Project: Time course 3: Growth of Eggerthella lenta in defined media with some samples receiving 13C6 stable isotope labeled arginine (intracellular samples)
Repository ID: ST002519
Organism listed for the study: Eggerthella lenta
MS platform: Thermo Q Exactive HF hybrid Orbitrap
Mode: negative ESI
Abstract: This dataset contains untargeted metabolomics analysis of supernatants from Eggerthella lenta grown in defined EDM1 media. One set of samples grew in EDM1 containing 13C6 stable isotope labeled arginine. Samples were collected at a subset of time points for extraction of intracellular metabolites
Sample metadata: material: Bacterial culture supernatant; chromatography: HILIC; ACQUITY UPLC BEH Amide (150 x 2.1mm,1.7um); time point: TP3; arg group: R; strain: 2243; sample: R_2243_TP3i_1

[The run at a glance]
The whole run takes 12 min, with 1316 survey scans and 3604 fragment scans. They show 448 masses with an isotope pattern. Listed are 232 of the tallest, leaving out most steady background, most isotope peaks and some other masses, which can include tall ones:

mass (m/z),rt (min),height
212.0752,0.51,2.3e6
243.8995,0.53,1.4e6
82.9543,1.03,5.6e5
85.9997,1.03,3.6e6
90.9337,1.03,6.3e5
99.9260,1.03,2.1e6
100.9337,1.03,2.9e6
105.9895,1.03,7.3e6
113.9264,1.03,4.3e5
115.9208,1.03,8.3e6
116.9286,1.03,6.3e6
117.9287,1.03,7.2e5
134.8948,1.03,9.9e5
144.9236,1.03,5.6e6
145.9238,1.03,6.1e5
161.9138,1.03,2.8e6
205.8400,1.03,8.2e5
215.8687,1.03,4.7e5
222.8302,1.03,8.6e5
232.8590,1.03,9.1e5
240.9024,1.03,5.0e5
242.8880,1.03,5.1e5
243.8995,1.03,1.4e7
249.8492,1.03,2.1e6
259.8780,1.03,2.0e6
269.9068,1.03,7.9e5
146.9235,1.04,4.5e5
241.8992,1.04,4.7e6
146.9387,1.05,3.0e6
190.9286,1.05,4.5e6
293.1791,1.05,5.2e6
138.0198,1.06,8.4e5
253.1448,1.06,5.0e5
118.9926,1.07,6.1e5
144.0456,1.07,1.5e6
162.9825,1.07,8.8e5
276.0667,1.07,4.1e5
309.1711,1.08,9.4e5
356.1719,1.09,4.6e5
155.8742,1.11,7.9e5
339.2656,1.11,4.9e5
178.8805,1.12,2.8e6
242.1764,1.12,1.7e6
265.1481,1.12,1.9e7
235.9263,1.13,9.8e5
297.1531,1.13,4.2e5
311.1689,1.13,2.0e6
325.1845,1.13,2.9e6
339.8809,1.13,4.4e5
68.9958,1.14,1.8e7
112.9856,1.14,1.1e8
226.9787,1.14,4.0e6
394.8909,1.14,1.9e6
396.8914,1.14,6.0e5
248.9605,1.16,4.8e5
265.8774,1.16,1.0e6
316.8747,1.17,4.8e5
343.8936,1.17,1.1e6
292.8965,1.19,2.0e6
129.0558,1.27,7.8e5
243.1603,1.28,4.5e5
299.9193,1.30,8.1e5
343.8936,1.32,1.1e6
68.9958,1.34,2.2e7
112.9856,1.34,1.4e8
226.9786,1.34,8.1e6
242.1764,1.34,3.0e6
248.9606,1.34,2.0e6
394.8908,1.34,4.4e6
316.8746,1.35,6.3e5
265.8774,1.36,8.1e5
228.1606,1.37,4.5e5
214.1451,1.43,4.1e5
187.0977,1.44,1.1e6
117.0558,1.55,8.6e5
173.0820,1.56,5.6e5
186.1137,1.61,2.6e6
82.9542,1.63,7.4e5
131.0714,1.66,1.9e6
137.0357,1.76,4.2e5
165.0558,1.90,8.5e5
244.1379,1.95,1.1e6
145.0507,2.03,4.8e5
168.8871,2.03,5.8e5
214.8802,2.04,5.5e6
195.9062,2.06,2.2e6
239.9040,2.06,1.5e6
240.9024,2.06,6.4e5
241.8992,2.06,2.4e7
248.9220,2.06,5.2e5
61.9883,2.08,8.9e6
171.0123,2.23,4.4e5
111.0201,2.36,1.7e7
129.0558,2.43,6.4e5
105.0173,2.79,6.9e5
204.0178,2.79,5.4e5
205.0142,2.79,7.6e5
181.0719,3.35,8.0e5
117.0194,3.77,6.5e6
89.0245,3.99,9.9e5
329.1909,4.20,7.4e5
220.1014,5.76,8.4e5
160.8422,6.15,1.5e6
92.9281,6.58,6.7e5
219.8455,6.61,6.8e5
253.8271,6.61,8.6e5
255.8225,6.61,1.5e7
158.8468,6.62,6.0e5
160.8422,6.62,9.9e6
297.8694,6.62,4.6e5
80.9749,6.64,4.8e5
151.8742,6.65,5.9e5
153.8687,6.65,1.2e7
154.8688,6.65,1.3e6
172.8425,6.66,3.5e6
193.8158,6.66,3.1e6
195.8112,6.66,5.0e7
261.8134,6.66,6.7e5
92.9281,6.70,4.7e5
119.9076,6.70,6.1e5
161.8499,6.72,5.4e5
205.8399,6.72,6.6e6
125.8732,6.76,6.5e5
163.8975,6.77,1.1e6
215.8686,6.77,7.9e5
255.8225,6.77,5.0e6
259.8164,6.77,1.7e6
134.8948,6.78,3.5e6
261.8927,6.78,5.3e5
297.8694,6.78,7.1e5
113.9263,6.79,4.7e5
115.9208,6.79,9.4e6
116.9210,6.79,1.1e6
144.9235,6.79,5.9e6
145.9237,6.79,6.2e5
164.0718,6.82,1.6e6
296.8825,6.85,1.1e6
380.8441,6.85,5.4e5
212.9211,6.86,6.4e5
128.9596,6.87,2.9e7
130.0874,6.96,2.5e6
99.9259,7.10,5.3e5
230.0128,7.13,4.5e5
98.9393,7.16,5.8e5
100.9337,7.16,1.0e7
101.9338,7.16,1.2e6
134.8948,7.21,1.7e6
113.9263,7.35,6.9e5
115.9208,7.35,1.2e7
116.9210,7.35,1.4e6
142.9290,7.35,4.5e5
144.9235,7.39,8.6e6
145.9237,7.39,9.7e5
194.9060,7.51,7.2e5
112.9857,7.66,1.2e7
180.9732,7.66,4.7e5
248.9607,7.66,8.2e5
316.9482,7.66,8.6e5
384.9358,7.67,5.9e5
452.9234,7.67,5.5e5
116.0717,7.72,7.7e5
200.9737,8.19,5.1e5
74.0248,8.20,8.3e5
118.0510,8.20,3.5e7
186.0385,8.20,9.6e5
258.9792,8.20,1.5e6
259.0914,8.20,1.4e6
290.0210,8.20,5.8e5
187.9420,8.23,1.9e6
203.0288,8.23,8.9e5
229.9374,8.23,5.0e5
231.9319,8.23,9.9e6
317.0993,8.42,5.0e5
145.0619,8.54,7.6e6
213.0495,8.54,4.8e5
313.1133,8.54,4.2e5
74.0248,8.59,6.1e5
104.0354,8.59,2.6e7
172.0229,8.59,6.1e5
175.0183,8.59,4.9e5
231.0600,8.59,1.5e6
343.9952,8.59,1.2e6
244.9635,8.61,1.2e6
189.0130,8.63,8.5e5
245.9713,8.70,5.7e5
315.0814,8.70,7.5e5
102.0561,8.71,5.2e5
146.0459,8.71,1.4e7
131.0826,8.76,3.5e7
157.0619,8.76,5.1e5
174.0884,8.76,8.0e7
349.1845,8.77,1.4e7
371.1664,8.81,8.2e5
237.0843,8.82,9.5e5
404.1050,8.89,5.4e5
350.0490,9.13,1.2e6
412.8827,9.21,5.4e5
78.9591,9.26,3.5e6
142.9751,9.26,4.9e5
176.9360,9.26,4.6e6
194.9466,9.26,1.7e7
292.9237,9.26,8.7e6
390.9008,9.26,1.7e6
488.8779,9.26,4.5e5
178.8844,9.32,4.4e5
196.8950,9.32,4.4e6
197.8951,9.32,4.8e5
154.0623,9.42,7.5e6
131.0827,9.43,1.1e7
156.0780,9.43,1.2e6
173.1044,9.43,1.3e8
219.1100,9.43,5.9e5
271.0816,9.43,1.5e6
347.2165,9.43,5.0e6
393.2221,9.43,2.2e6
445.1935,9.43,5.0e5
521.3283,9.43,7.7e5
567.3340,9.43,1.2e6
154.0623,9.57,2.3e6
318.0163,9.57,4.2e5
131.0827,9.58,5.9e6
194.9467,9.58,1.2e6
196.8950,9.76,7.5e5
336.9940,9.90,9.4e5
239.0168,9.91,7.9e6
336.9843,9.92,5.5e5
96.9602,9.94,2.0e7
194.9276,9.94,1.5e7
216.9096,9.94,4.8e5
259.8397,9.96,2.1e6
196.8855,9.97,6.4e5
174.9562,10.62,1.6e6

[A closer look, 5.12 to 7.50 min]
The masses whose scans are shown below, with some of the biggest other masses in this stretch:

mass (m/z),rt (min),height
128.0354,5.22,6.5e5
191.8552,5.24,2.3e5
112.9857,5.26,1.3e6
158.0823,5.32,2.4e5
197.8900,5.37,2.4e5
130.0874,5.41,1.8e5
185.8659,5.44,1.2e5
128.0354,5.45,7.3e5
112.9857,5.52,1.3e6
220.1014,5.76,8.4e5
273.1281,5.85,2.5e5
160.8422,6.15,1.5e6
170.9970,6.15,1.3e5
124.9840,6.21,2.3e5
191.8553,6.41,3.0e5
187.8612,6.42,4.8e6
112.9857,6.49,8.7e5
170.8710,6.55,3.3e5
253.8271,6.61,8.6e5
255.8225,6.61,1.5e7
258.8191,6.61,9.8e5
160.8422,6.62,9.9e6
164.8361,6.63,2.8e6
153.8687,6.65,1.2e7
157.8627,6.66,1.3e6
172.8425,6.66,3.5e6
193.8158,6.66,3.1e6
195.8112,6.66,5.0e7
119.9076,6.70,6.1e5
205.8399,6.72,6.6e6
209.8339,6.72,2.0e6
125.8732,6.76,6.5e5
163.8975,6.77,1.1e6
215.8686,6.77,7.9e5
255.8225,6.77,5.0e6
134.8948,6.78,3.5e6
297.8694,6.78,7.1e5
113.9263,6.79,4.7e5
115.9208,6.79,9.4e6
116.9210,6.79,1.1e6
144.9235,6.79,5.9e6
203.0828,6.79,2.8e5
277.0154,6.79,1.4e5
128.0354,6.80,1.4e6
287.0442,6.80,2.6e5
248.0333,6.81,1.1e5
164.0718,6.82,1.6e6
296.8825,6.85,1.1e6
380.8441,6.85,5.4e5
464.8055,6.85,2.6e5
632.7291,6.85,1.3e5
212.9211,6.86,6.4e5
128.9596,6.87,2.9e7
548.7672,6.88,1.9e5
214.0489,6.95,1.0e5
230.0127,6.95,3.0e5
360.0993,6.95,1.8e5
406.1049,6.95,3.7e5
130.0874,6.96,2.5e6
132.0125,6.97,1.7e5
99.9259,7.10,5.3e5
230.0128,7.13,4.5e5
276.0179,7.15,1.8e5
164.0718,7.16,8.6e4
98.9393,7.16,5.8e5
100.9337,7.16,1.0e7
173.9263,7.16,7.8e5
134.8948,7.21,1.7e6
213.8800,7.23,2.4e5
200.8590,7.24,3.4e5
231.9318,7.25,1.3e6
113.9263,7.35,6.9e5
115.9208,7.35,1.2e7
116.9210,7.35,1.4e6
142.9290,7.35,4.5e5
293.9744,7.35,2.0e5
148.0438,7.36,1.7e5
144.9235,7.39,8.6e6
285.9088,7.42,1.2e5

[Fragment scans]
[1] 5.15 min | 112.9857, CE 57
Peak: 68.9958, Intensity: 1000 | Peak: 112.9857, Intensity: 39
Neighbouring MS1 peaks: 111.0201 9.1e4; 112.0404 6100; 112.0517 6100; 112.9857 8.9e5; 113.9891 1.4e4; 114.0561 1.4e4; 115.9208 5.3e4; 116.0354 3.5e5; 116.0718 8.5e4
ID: Tentatively Trifluoroacetic acid, O=C(O)C(F)(F)F (C2HF3O2, [M-H]-). A better scan would help confirm this.
Annotated peaks: 68.9958 CF3- (loss of CO2); 112.9857 precursor
Structure candidates for C2HF3O2 [M-H]-, most likely first: Trifluoroacetic acid, O=C(O)C(F)(F)F (0.67); 2,2-difluoro-2-hydroxyacetyl fluoride, O=C(F)C(O)(F)F (0.05); 3,3,4-trifluorodioxetane, FC1OOC1(F)F (0.03); other (0.25)

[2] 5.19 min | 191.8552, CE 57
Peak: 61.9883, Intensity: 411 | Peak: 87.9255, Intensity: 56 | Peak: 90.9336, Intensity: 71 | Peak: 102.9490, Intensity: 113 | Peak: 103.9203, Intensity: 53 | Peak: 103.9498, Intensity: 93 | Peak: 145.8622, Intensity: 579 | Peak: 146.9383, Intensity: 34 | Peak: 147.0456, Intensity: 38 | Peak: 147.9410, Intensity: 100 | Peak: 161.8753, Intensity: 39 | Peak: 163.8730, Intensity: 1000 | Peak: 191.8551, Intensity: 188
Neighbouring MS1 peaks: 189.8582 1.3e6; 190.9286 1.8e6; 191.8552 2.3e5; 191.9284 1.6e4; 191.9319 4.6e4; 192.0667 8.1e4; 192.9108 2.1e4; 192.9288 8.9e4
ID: Likely inorganic or metal-containing ion.

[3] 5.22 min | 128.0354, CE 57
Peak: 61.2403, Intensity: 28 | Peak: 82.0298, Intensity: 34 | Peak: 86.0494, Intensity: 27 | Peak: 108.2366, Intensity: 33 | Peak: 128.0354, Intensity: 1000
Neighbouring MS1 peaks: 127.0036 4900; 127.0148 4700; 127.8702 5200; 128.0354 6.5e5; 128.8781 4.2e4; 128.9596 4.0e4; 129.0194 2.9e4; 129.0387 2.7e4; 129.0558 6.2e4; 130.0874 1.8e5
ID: The ion is C5H6NO3-. A better scan would help confirm this.

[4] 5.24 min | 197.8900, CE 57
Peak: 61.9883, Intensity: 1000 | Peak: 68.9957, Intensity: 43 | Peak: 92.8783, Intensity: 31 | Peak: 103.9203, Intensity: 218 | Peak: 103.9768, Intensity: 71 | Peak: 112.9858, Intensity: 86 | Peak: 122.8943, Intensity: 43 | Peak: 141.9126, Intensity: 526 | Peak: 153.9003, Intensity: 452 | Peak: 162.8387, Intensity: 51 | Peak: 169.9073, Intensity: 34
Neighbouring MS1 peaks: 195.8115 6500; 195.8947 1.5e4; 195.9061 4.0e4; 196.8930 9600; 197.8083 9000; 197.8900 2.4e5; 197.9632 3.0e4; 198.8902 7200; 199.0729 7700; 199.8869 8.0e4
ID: Likely inorganic or metal-containing ion.

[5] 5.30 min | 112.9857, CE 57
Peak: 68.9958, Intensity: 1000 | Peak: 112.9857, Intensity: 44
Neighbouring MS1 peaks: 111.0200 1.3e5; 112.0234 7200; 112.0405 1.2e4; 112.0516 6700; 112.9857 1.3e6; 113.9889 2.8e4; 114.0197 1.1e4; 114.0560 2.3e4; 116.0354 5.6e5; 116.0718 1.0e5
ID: Tentatively Trifluoroacetic acid, O=C(O)C(F)(F)F (C2HF3O2, [M-H]-). Class: Carboxylic acids and derivatives. A better scan would help confirm this.
Annotated peaks: 68.9958 CF3- (loss of CO2); 112.9857 precursor
Structure candidates for C2HF3O2 [M-H]-, most likely first: Trifluoroacetic acid, O=C(O)C(F)(F)F (0.65); 2,2-difluoro-2-hydroxyacetyl fluoride, O=C(F)C(O)(F)F (0.04); other (0.31)

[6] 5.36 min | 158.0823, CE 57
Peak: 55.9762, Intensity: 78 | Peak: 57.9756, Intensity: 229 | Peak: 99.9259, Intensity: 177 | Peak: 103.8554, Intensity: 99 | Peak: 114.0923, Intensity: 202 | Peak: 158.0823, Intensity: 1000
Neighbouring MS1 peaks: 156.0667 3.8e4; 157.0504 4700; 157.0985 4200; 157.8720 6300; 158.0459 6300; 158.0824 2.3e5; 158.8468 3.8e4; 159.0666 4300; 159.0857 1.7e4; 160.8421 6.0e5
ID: Best ion formula, uncertain: C7H12NO3-.

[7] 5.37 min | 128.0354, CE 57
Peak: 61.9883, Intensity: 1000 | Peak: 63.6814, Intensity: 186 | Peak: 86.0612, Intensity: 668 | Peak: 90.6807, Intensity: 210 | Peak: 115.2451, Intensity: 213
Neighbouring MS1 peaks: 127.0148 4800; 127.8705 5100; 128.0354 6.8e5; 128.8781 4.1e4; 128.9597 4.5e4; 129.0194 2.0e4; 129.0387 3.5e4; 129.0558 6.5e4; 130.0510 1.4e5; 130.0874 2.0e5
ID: The ion is C5H6NO3-. Much of the strong signal is not assigned to this ion.

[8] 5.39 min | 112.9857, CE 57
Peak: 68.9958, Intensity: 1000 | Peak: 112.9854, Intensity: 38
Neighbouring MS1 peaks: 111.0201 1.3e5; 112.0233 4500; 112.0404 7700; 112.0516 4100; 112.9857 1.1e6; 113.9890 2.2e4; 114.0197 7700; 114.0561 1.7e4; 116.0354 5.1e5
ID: C2F3O2-; most likely C2HF3O2 as [M-H]-. No structure assigned. A better scan would help confirm this.
Annotated peaks: 68.9958 CF3- (loss of CO2); 112.9854 precursor
Structure candidates for C2HF3O2 [M-H]-, most likely first: Trifluoroacetic acid, O=C(O)C(F)(F)F (0.45); 2,2-difluoro-2-hydroxyacetyl fluoride, O=C(F)C(O)(F)F (0.05); 3,3,4-trifluorodioxetane, FC1OOC1(F)F (0.03); other (0.47)

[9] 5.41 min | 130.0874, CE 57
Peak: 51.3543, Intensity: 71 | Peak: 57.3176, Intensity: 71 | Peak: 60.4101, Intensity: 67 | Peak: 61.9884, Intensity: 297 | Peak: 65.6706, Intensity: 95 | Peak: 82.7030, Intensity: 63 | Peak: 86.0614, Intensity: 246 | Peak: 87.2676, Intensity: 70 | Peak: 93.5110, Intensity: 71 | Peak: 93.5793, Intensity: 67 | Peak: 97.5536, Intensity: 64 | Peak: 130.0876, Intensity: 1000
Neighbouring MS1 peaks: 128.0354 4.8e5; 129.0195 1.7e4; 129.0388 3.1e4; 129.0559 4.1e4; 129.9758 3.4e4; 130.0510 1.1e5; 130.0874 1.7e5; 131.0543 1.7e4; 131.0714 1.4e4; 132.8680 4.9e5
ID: Best ion formula, uncertain: C6H12NO2-.

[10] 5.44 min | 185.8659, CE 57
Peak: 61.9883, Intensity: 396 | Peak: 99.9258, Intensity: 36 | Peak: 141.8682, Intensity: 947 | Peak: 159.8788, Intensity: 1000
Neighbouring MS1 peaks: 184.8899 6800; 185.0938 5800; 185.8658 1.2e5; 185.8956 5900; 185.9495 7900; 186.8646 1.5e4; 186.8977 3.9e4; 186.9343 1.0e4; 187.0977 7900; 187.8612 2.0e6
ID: Likely inorganic or metal-containing ion.

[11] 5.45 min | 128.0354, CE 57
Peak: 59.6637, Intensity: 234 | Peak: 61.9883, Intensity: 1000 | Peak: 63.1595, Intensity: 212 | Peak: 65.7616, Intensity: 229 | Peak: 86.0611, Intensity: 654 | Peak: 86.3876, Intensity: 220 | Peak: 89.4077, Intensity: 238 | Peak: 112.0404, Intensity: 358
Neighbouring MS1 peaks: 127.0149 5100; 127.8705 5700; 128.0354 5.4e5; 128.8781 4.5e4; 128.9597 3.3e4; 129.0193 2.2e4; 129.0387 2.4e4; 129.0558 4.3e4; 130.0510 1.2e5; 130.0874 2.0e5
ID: The ion is C5H6NO3-. Much of the strong signal is not assigned to this ion.

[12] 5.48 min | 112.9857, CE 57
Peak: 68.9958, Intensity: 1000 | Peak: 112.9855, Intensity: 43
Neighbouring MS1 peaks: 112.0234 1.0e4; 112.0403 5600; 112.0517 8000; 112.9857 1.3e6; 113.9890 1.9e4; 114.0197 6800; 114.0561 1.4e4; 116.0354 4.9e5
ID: Likely Trifluoroacetic acid, O=C(O)C(F)(F)F (C2HF3O2, [M-H]-). Class: Carboxylic acids and derivatives. A better scan would help confirm this.
Annotated peaks: 68.9958 CF3- (loss of CO2); 112.9855 precursor
Structure candidates for C2HF3O2 [M-H]-, most likely first: Trifluoroacetic acid, O=C(O)C(F)(F)F (0.76); other (0.24)

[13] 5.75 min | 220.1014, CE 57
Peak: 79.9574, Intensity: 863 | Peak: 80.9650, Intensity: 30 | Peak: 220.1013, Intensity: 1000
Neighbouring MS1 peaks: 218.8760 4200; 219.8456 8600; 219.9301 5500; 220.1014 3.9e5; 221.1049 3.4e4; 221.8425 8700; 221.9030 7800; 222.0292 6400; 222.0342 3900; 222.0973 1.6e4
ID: C9H18NO3S-; most likely C9H19NO3S as [M-H]-. No structure assigned.
Structure candidates for C9H19NO3S [M-H]-, most likely first: CAPS, O=S(=O)(O)CCCNC1CCCCC1 (0.46); C[N+]1(CCCS(=O)(=O)[O-])CCCCC1 (0.07); other (0.47)

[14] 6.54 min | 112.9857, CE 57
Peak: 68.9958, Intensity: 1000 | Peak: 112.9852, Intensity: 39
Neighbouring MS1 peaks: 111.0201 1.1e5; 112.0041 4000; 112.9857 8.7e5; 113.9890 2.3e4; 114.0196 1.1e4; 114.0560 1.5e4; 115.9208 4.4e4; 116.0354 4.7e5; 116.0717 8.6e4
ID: Tentatively Trifluoroacetic acid, O=C(O)C(F)(F)F (C2HF3O2, [M-H]-). Class: Carboxylic acids and derivatives.
Annotated peaks: 68.9958 CF3- (loss of CO2); 112.9852 precursor
Structure candidates for C2HF3O2 [M-H]-, most likely first: Trifluoroacetic acid, O=C(O)C(F)(F)F (0.60); 2,2-difluoro-2-hydroxyacetyl fluoride, O=C(F)C(O)(F)F (0.07); 3,3,4-trifluorodioxetane, FC1OOC1(F)F (0.05); other (0.28)

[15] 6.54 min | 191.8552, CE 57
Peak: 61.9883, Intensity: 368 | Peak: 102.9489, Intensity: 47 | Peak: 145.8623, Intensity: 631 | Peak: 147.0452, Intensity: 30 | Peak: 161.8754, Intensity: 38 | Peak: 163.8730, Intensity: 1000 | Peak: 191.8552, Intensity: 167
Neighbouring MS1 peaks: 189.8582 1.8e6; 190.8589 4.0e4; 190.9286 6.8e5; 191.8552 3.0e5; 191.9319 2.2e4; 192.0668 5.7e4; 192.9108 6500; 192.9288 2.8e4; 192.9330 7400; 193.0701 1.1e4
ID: Likely inorganic or metal-containing ion.

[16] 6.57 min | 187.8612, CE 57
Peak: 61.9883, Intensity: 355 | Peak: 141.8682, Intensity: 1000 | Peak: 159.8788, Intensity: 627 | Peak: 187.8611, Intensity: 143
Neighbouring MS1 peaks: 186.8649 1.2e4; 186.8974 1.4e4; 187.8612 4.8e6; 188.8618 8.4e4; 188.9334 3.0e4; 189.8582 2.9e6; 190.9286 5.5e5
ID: Likely inorganic or metal-containing ion.

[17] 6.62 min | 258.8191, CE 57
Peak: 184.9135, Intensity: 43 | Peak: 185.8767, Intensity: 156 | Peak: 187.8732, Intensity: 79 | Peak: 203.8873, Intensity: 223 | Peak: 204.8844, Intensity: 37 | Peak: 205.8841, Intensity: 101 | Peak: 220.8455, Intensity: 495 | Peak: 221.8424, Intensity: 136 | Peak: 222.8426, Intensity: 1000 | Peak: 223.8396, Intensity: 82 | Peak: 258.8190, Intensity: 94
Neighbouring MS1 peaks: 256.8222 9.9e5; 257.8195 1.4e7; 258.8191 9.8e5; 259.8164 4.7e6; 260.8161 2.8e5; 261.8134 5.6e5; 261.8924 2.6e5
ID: Likely inorganic or metal-containing ion.

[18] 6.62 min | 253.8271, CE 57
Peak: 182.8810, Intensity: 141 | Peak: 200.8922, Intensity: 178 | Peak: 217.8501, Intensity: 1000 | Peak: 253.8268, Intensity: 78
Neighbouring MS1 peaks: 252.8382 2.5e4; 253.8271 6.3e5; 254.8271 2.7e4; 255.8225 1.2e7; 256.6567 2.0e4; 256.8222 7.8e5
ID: Likely inorganic or metal-containing ion.

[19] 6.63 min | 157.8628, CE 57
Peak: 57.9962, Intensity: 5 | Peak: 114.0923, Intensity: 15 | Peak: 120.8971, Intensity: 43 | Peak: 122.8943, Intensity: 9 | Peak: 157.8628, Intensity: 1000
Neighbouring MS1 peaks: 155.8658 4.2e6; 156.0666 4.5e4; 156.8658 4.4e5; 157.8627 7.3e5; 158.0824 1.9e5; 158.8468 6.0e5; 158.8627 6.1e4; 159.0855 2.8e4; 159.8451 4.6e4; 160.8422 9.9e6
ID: Likely inorganic or metal-containing ion.

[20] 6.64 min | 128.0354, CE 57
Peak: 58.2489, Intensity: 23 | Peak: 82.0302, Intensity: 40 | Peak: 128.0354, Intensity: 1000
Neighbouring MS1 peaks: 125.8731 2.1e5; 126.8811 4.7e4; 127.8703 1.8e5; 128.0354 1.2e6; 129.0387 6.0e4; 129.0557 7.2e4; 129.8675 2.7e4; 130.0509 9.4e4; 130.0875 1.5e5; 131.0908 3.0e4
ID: The ion is C5H6NO3-. A better scan would help confirm this.
Annotated peaks: 82.0302 C4H4NO- (loss of CH2O2); 128.0354 precursor

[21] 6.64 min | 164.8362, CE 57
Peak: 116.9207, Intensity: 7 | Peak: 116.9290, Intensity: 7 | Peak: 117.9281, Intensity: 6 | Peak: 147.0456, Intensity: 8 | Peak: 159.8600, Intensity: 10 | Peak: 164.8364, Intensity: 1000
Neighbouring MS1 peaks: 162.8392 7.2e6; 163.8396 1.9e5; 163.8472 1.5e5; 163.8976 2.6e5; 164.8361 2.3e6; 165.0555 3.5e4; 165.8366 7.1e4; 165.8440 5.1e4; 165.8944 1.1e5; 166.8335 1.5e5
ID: Likely inorganic or metal-containing ion.

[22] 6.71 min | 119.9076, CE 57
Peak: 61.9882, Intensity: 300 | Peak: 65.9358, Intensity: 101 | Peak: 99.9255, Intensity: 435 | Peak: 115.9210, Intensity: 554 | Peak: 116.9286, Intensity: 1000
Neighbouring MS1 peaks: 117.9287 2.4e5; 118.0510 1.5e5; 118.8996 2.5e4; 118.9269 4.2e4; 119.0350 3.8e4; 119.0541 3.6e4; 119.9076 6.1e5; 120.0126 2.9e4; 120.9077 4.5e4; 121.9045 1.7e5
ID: Likely inorganic or metal-containing ion.

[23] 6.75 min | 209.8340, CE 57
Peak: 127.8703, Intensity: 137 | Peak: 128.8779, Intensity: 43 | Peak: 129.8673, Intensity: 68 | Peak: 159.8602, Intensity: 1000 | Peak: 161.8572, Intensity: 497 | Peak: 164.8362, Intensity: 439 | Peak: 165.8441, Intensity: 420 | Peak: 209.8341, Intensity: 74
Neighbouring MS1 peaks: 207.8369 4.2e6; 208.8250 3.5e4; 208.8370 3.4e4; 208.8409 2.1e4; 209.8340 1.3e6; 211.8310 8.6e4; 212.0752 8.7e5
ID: Likely inorganic or metal-containing ion.

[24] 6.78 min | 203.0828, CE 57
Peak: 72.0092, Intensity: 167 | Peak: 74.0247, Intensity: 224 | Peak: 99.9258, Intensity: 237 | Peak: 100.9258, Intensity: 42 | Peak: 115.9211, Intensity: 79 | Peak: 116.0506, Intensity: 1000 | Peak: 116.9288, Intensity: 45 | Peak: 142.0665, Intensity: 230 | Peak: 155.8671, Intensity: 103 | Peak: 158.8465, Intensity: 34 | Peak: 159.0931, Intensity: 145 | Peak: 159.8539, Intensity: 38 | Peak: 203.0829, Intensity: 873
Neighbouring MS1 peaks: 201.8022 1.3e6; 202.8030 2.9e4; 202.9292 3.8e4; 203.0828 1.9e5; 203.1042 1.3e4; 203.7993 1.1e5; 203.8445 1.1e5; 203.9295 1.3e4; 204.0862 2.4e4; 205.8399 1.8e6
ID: Tentative: Tryptophan (C11H12N2O2, [M-H]-), NC(Cc1c[nH]c2ccccc12)C(=O)O, or a close isomer. (Organoheterocyclic compounds / Indoles and derivatives).
Annotated peaks: 72.0092 C2H2NO2- (loss of C9H9N); 74.0247 C2H4NO2- (loss of C9H7N); 116.0506 C8H6N- (loss of C3H5NO2); 142.0665 C10H8N- (loss of CH3NO2); 159.0931 C10H11N2- (loss of CO2); 203.0829 precursor

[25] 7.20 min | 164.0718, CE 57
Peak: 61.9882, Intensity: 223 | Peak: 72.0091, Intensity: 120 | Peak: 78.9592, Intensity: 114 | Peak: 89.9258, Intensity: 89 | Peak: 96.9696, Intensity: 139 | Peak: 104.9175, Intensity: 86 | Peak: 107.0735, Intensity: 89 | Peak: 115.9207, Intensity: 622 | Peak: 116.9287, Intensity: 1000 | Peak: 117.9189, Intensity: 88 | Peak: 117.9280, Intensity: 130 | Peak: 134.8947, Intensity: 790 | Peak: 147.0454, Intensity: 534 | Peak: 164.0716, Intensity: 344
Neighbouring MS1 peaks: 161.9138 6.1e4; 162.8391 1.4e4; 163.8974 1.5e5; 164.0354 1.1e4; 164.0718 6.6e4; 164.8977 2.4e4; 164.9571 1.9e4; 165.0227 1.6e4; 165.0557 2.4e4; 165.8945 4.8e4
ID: The ion is C9H10NO2-. Much of the strong signal is not assigned to this ion. The spectrum may be mixed.

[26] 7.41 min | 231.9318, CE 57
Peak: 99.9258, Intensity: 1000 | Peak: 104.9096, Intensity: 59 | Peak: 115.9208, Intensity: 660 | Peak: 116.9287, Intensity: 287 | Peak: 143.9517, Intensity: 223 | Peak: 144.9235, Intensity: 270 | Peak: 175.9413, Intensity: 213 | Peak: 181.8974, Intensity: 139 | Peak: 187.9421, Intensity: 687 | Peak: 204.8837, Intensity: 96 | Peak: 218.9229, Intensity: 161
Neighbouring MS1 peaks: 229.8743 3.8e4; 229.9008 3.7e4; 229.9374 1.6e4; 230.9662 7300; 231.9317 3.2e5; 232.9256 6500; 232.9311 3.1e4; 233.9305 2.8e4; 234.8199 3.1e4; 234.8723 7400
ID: Likely inorganic or metal-containing ion.

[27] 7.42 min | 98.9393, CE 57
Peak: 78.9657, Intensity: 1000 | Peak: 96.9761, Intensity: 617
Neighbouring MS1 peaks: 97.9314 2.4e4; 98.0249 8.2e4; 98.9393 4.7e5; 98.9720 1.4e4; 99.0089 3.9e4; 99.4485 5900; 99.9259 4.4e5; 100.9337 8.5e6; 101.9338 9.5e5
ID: Likely inorganic or metal-containing ion. A better scan would help confirm this.

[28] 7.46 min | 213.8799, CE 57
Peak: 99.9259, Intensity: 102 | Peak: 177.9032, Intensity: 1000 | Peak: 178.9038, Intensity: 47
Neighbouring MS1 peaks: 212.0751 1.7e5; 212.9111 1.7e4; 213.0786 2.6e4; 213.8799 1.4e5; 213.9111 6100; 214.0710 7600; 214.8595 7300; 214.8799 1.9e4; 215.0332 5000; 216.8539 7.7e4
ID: Likely inorganic or metal-containing ion.

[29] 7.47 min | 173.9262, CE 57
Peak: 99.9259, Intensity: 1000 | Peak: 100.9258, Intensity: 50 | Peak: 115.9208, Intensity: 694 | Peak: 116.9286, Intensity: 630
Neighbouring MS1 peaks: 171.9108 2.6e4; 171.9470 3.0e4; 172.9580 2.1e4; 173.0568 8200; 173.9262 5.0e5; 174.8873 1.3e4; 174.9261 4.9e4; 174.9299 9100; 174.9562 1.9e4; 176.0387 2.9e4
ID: Likely metal adduct ion.

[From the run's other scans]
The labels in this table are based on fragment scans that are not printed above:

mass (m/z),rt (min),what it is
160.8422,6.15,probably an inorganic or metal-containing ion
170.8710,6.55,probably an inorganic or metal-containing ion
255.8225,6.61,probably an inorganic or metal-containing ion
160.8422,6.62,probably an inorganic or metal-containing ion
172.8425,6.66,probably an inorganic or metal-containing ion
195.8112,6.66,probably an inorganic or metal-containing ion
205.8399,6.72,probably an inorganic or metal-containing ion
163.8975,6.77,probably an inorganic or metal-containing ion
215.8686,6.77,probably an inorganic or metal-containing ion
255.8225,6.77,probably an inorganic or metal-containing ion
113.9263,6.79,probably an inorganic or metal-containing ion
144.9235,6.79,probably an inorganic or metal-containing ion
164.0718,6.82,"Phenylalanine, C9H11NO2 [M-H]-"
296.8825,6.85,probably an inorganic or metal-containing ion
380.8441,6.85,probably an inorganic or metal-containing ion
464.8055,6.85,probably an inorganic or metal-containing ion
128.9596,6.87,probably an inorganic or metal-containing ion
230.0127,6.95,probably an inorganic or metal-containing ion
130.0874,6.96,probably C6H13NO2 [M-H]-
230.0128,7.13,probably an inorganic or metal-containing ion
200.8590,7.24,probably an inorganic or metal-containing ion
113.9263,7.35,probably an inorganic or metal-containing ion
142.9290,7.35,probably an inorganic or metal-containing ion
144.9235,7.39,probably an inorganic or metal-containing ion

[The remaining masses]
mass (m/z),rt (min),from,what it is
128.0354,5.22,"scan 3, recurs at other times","probably C5H6NO3- (perhaps background, or a peak's tail)"
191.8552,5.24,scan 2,probably an inorganic or metal-containing ion
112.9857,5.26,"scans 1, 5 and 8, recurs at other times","tentatively Trifluoroacetic acid, C2HF3O2 [M-H]-, usually a lab contaminant (perhaps background, or a peak's tail)"
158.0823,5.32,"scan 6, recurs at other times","tentatively C7H12NO3- (perhaps background, or a peak's tail)"
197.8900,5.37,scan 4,probably an inorganic or metal-containing ion
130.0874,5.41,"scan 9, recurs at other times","tentatively C6H12NO2- (perhaps background, or a peak's tail)"
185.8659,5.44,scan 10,probably an inorganic or metal-containing ion
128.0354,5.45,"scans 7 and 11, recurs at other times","probably C5H6NO3- (the spectrum may be mixed) (perhaps background, or a peak's tail)"
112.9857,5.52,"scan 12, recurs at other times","likely Trifluoroacetic acid, C2HF3O2 [M-H]-, usually a lab contaminant (perhaps background, or a peak's tail)"
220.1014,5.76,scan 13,probably C9H19NO3S [M-H]-
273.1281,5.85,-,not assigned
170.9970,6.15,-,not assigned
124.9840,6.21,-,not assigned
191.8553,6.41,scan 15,probably an inorganic or metal-containing ion
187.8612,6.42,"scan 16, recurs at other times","probably an inorganic or metal-containing ion (perhaps background, or a peak's tail)"
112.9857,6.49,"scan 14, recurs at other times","tentatively Trifluoroacetic acid, C2HF3O2 [M-H]-, usually a lab contaminant (perhaps background, or a peak's tail)"
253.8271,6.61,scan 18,probably an inorganic or metal-containing ion
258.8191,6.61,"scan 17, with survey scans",probably an isotope peak of 255.8225
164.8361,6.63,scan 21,probably an inorganic or metal-containing ion
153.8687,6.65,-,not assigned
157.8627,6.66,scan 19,probably an inorganic or metal-containing ion
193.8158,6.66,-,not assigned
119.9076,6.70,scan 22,probably an inorganic or metal-containing ion
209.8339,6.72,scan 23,probably an inorganic or metal-containing ion
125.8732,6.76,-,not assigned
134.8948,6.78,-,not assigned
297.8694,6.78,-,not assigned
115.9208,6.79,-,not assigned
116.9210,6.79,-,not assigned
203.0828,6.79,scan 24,"tentatively Tryptophan or an isomer, C11H12N2O2 [M-H]-"
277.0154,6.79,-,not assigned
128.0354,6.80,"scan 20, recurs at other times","probably C5H6NO3- (perhaps background, or a peak's tail)"
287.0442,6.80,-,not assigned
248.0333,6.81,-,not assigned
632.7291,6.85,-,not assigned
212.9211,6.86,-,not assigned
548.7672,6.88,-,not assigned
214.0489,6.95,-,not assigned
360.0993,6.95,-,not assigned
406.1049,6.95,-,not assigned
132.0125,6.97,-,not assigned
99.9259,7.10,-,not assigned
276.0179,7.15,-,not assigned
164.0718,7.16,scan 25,probably C9H10NO2- (the spectrum may be mixed)
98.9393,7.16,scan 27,probably an inorganic or metal-containing ion
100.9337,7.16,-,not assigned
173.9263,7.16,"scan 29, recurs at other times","probably a metal adduct ion (perhaps background, or a peak's tail)"
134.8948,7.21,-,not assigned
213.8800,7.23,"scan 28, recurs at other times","probably an inorganic or metal-containing ion (perhaps background, or a peak's tail)"
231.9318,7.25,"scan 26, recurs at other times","probably an inorganic or metal-containing ion (perhaps background, or a peak's tail)"
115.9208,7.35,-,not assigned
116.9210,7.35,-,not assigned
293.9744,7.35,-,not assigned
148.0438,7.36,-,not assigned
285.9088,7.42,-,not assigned